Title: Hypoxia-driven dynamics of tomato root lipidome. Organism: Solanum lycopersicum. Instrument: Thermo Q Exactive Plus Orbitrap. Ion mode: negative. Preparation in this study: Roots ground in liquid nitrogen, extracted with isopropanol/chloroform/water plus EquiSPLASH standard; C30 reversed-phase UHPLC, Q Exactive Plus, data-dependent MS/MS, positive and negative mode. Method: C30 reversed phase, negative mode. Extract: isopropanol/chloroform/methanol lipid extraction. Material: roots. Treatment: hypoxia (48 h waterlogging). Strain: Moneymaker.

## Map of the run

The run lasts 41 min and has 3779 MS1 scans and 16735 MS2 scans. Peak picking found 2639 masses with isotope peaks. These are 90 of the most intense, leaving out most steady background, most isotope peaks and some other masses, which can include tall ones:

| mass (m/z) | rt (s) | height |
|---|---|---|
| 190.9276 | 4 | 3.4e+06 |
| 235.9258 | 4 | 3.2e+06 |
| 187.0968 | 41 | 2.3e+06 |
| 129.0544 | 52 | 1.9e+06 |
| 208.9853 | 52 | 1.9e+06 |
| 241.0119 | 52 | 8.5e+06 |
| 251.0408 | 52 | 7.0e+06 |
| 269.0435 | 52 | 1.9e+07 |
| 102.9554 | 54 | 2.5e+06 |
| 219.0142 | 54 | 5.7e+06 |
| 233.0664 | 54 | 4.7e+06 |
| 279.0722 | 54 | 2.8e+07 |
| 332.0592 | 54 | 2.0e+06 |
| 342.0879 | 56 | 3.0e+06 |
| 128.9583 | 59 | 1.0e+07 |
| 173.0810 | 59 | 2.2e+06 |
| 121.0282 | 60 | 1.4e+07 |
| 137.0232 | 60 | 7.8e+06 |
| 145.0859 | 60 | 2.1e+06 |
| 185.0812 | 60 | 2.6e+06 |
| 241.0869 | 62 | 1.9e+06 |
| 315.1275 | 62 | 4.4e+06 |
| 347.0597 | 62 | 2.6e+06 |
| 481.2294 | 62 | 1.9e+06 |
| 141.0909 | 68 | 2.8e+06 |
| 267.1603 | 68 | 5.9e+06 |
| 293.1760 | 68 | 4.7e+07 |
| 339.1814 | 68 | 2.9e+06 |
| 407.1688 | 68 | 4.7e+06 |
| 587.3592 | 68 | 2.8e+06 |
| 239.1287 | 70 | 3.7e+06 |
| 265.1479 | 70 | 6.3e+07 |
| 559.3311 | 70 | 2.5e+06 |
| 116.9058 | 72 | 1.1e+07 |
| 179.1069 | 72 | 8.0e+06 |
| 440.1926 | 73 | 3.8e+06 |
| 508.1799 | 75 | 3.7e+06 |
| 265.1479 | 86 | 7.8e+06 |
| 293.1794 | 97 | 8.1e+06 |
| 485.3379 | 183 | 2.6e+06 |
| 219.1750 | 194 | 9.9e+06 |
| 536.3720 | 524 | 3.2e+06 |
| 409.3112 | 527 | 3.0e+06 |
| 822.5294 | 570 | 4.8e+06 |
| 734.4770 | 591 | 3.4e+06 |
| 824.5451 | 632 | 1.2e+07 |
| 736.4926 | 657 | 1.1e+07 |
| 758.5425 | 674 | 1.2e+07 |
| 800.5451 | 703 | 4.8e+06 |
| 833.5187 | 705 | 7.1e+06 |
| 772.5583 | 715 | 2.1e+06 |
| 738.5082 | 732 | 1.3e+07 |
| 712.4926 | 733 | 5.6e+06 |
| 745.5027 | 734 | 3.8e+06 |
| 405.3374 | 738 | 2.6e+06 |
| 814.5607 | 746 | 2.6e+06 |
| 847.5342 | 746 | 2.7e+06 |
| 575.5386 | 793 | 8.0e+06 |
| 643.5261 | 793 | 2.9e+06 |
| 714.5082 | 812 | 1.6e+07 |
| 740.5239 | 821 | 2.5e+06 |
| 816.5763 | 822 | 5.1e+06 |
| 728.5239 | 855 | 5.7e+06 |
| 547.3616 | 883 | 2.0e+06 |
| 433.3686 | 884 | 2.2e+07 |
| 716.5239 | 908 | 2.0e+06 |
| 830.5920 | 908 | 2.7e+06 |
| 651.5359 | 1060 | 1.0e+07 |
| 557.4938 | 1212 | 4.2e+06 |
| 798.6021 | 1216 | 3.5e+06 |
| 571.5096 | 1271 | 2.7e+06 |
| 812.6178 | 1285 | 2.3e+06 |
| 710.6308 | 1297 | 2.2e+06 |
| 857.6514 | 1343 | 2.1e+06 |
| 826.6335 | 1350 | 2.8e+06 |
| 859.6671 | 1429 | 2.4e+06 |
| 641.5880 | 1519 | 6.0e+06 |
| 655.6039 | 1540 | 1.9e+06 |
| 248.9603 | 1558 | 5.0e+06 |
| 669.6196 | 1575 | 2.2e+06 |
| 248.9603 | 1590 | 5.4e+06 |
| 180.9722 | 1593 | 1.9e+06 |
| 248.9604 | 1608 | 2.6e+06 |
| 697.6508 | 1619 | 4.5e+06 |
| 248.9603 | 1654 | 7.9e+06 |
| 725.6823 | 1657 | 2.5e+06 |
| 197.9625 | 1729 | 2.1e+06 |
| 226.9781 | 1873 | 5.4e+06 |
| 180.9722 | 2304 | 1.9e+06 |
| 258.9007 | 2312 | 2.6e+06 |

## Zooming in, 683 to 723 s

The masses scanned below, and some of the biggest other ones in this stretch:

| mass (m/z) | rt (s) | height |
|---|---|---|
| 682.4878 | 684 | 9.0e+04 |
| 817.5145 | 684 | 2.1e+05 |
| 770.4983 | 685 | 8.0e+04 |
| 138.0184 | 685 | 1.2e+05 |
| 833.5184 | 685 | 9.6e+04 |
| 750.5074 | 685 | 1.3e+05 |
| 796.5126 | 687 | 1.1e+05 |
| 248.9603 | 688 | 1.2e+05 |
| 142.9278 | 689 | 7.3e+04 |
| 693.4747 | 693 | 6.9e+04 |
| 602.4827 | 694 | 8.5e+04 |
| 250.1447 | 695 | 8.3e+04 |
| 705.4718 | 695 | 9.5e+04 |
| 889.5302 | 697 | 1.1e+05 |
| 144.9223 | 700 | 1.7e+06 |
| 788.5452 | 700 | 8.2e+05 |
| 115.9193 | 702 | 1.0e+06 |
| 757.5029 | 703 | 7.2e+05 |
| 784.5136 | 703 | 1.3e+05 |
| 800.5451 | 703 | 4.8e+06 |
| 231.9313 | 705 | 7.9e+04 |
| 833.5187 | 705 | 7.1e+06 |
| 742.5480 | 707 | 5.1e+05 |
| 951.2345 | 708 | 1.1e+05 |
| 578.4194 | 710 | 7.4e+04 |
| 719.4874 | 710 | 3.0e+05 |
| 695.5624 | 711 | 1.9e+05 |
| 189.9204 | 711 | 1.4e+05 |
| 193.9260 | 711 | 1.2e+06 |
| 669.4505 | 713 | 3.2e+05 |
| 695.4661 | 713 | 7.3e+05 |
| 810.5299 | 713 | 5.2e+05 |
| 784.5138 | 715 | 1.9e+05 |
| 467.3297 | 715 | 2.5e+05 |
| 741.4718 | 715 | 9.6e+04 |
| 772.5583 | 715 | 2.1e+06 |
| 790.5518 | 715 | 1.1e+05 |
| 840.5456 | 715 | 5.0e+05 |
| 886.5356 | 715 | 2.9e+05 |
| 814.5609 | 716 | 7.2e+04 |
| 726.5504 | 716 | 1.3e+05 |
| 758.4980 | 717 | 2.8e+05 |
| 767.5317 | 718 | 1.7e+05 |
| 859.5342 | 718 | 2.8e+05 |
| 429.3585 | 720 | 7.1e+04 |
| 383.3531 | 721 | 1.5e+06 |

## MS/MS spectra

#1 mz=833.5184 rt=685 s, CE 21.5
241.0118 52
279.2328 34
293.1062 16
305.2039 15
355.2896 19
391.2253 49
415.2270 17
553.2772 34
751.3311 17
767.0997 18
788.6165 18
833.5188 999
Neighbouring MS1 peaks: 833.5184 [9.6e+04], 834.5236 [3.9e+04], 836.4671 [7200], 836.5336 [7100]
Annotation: Likely formula C43H79O13P ([M-H]-, ion C43H78O13P-). (p = 0.95).
Peaks: m/z 241.0118 C6H10O8P-; m/z 279.2328 C18H31O2-; m/z 391.2253 C19H36O6P-; m/z 415.2270 C28H31O3-; m/z 553.2772 C25H46O11P-; m/z 833.5188 C43H78O13P- (precursor)

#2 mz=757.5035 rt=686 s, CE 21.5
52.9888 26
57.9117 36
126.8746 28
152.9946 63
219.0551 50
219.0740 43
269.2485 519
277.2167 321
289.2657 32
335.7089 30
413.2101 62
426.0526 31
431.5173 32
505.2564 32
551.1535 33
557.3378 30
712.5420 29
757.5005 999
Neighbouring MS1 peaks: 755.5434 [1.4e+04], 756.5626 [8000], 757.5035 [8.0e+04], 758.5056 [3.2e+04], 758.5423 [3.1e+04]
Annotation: Lipid: PG 17:0_18:3 (C41H75O10P, [M-H]-).
Peaks: m/z 269.2485 C17H33O2-; m/z 277.2167 C18H29O2-; m/z 413.2101 C21H34O6P-; m/z 505.2564 C24H42O9P-; m/z 757.5005 C41H74O10P- (precursor)

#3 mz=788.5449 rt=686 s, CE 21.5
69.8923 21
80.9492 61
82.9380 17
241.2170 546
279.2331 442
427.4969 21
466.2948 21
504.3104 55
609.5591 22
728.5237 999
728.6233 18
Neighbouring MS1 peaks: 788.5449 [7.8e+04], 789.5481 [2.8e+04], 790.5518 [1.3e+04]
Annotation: Level 3: PC 15:0_18:2 | C41H78NO8P | [M+HCOO]-. Double-bond positions are not determined.
Peaks: m/z 241.2170 C15H29O2-; m/z 279.2331 C18H31O2-; m/z 504.3104 C25H47NO7P-; m/z 728.5237 C40H75NO8P-

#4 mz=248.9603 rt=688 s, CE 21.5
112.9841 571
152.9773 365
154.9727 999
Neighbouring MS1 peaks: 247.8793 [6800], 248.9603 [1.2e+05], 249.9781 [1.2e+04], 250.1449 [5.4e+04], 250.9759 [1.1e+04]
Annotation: Reads as inorganic or metal-containing ion. (p = 0.80)

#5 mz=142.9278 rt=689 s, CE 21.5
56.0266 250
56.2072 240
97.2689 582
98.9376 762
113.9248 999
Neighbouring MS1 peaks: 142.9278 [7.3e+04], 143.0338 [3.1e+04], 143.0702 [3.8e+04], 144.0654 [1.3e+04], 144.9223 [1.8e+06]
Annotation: Reads as inorganic or metal-containing ion. This scan alone may not settle the call. (p = 0.78)

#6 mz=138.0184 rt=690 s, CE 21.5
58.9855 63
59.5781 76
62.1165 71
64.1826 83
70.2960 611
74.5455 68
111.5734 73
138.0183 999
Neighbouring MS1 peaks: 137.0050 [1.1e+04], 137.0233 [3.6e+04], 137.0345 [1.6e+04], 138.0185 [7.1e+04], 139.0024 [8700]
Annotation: Reads as inorganic or metal-containing ion. This scan alone may not settle the call. (p = 0.78)

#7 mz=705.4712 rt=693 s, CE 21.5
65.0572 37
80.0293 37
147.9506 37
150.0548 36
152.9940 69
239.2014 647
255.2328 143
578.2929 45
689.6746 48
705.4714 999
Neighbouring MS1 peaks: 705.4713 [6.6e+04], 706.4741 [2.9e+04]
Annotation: Ion formula probably C37H70O10P-.
Peaks: m/z 239.2014 C15H27O2-; m/z 255.2328 C16H31O2-; m/z 705.4714 C37H70O10P- (precursor)

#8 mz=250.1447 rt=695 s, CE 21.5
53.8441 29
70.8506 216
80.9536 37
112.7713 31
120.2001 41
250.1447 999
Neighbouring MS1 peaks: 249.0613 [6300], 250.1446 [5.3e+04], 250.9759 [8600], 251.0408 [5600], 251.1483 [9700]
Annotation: Reads as inorganic or metal-containing ion. This scan alone may not settle the call. (p = 0.78)

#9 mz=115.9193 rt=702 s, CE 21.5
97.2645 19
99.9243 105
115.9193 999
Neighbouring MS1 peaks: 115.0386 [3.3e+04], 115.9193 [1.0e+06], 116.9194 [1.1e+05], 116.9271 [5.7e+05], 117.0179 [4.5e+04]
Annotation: Reads as inorganic or metal-containing ion. This scan alone may not settle the call. (p = 0.78)

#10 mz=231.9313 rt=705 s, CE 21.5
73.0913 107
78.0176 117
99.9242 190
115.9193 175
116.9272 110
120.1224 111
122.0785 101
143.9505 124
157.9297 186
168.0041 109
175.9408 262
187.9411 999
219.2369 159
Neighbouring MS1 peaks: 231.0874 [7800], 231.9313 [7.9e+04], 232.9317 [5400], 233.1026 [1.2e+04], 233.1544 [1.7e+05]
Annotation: Reads as inorganic or metal-containing ion. (p = 0.80)

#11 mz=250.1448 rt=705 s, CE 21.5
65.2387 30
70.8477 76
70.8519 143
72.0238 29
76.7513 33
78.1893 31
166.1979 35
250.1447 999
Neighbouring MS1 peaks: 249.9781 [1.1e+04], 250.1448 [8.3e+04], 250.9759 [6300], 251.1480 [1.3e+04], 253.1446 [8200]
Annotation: Reads as inorganic or metal-containing ion. This scan alone may not settle the call. (p = 0.78)

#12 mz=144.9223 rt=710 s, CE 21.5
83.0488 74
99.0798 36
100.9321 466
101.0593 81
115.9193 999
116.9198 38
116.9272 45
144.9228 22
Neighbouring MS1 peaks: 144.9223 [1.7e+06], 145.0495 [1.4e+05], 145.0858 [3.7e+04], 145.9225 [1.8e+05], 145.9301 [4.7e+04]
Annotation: Reads as inorganic or metal-containing ion. (p = 0.80)

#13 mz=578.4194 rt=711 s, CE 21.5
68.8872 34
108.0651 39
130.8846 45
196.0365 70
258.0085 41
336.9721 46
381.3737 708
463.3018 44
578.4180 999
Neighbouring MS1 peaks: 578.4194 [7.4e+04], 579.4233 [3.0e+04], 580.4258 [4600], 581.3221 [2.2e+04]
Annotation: Likely the lipid LPE 25:0 (C30H62NO7P, [M-H]-). (p = 0.76).
Peaks: m/z 381.3737 C25H49O2-; m/z 578.4180 C30H61NO7P- (precursor)

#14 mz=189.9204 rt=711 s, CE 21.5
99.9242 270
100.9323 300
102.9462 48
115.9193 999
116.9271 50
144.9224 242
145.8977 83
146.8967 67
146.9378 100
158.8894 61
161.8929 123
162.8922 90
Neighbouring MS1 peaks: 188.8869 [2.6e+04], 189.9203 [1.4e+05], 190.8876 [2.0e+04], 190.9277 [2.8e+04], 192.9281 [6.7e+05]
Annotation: Reads as inorganic or metal-containing ion. (p = 0.80)

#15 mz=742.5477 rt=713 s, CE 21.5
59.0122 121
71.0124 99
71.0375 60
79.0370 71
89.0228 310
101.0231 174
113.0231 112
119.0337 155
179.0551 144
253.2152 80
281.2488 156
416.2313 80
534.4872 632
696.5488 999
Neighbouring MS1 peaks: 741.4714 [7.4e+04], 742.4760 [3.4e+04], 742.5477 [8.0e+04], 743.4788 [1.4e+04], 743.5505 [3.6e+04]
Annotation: The ion is C41H76NO10-.

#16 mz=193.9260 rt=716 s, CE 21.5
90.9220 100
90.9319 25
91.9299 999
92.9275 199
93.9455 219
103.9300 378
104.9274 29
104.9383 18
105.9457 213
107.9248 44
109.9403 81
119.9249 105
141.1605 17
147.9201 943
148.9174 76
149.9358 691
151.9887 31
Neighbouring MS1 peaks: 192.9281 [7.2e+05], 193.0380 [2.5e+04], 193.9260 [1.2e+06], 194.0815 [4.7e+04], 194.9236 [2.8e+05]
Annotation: Reads as inorganic or metal-containing ion. (p = 0.80)

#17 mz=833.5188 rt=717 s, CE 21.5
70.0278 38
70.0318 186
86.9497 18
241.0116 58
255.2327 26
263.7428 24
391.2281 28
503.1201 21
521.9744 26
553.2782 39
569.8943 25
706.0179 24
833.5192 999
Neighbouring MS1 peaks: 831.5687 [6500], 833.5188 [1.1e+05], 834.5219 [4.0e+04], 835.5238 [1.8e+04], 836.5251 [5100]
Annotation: Ion formula probably C43H78O13P-.

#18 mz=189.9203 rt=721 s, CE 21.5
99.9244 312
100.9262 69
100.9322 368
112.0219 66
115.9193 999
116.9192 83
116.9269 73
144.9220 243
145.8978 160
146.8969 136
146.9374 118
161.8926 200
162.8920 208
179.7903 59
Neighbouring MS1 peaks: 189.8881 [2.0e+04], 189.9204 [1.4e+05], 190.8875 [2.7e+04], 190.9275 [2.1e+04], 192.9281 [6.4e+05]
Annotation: Reads as inorganic or metal-containing ion. (p = 0.80)

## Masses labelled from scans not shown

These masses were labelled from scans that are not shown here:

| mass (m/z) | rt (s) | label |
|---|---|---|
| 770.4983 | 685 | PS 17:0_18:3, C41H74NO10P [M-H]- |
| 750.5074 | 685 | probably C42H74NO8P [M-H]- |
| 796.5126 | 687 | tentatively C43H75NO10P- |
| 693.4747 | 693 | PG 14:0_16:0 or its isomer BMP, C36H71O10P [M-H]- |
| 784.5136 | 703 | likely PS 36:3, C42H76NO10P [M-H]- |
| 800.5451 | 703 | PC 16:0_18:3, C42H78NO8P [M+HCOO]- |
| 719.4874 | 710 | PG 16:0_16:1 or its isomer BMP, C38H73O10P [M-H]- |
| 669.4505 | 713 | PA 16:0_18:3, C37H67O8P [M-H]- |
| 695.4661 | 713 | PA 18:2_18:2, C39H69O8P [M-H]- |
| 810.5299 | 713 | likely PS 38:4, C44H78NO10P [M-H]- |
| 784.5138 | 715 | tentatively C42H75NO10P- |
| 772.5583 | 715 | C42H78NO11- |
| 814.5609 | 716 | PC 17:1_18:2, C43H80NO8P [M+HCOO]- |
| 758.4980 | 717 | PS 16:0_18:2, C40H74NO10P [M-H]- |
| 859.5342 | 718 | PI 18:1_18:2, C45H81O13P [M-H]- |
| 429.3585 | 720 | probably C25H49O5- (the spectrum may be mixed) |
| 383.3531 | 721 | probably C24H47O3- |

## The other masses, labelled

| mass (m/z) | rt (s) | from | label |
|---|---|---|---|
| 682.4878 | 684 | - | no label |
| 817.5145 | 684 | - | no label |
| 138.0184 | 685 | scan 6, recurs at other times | probably an inorganic or metal-containing ion (perhaps background, or a peak's tail) |
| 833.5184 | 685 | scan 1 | probably C43H79O13P [M-H]- |
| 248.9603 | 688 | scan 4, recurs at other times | probably an inorganic or metal-containing ion (perhaps background, or a peak's tail) |
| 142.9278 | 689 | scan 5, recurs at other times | probably an inorganic or metal-containing ion (perhaps background, or a peak's tail) |
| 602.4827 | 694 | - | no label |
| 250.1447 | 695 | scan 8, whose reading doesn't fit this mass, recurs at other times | no label (perhaps background, or a peak's tail) |
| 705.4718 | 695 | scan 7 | tentatively C37H70O10P- |
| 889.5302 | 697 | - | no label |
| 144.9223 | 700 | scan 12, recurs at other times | probably an inorganic or metal-containing ion (perhaps background, or a peak's tail) |
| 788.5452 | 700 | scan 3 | PC 15:0_18:2, C41H78NO8P [M+HCOO]- |
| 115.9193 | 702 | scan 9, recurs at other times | probably an inorganic or metal-containing ion (perhaps background, or a peak's tail) |
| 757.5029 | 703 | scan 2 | PG 17:0_18:3 or its isomer BMP, C41H75O10P [M-H]- |
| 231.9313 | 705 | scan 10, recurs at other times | probably an inorganic or metal-containing ion (perhaps background, or a peak's tail) |
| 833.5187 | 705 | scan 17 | tentatively C43H78O13P- |
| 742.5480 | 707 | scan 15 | probably C41H76NO10- |
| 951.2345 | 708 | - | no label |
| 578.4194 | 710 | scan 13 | likely LPE 25:0, C30H62NO7P [M-H]- |
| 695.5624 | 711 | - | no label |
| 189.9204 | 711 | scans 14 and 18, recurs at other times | probably an inorganic or metal-containing ion (perhaps background, or a peak's tail) |
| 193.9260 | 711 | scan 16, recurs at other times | probably an inorganic or metal-containing ion (perhaps background, or a peak's tail) |
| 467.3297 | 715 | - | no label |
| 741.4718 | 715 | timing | probably [M+HCOO]- of the molecule that gives 695.4661 (PA 18:2_18:2) |
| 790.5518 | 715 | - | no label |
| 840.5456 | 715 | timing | probably [M+HCOO+HCOONa]- of the molecule that gives 772.5583 (C41H77NO9) |
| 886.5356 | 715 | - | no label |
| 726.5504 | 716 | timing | probably [M-H]- of the molecule that gives 772.5583 (C41H77NO9) |
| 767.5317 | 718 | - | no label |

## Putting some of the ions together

- At 713 s, 2 masses probably come from one molecule, PA 18:2_18:2 (C39H69O8P): 695.4661 [M-H]- and 741.4718 [M+HCOO]-.
- At 715 s, 3 masses probably come from one molecule, C41H77NO9: 772.5583 [M+HCOO]-, 726.5504 [M-H]- and 840.5456 [M+HCOO+HCOONa]-.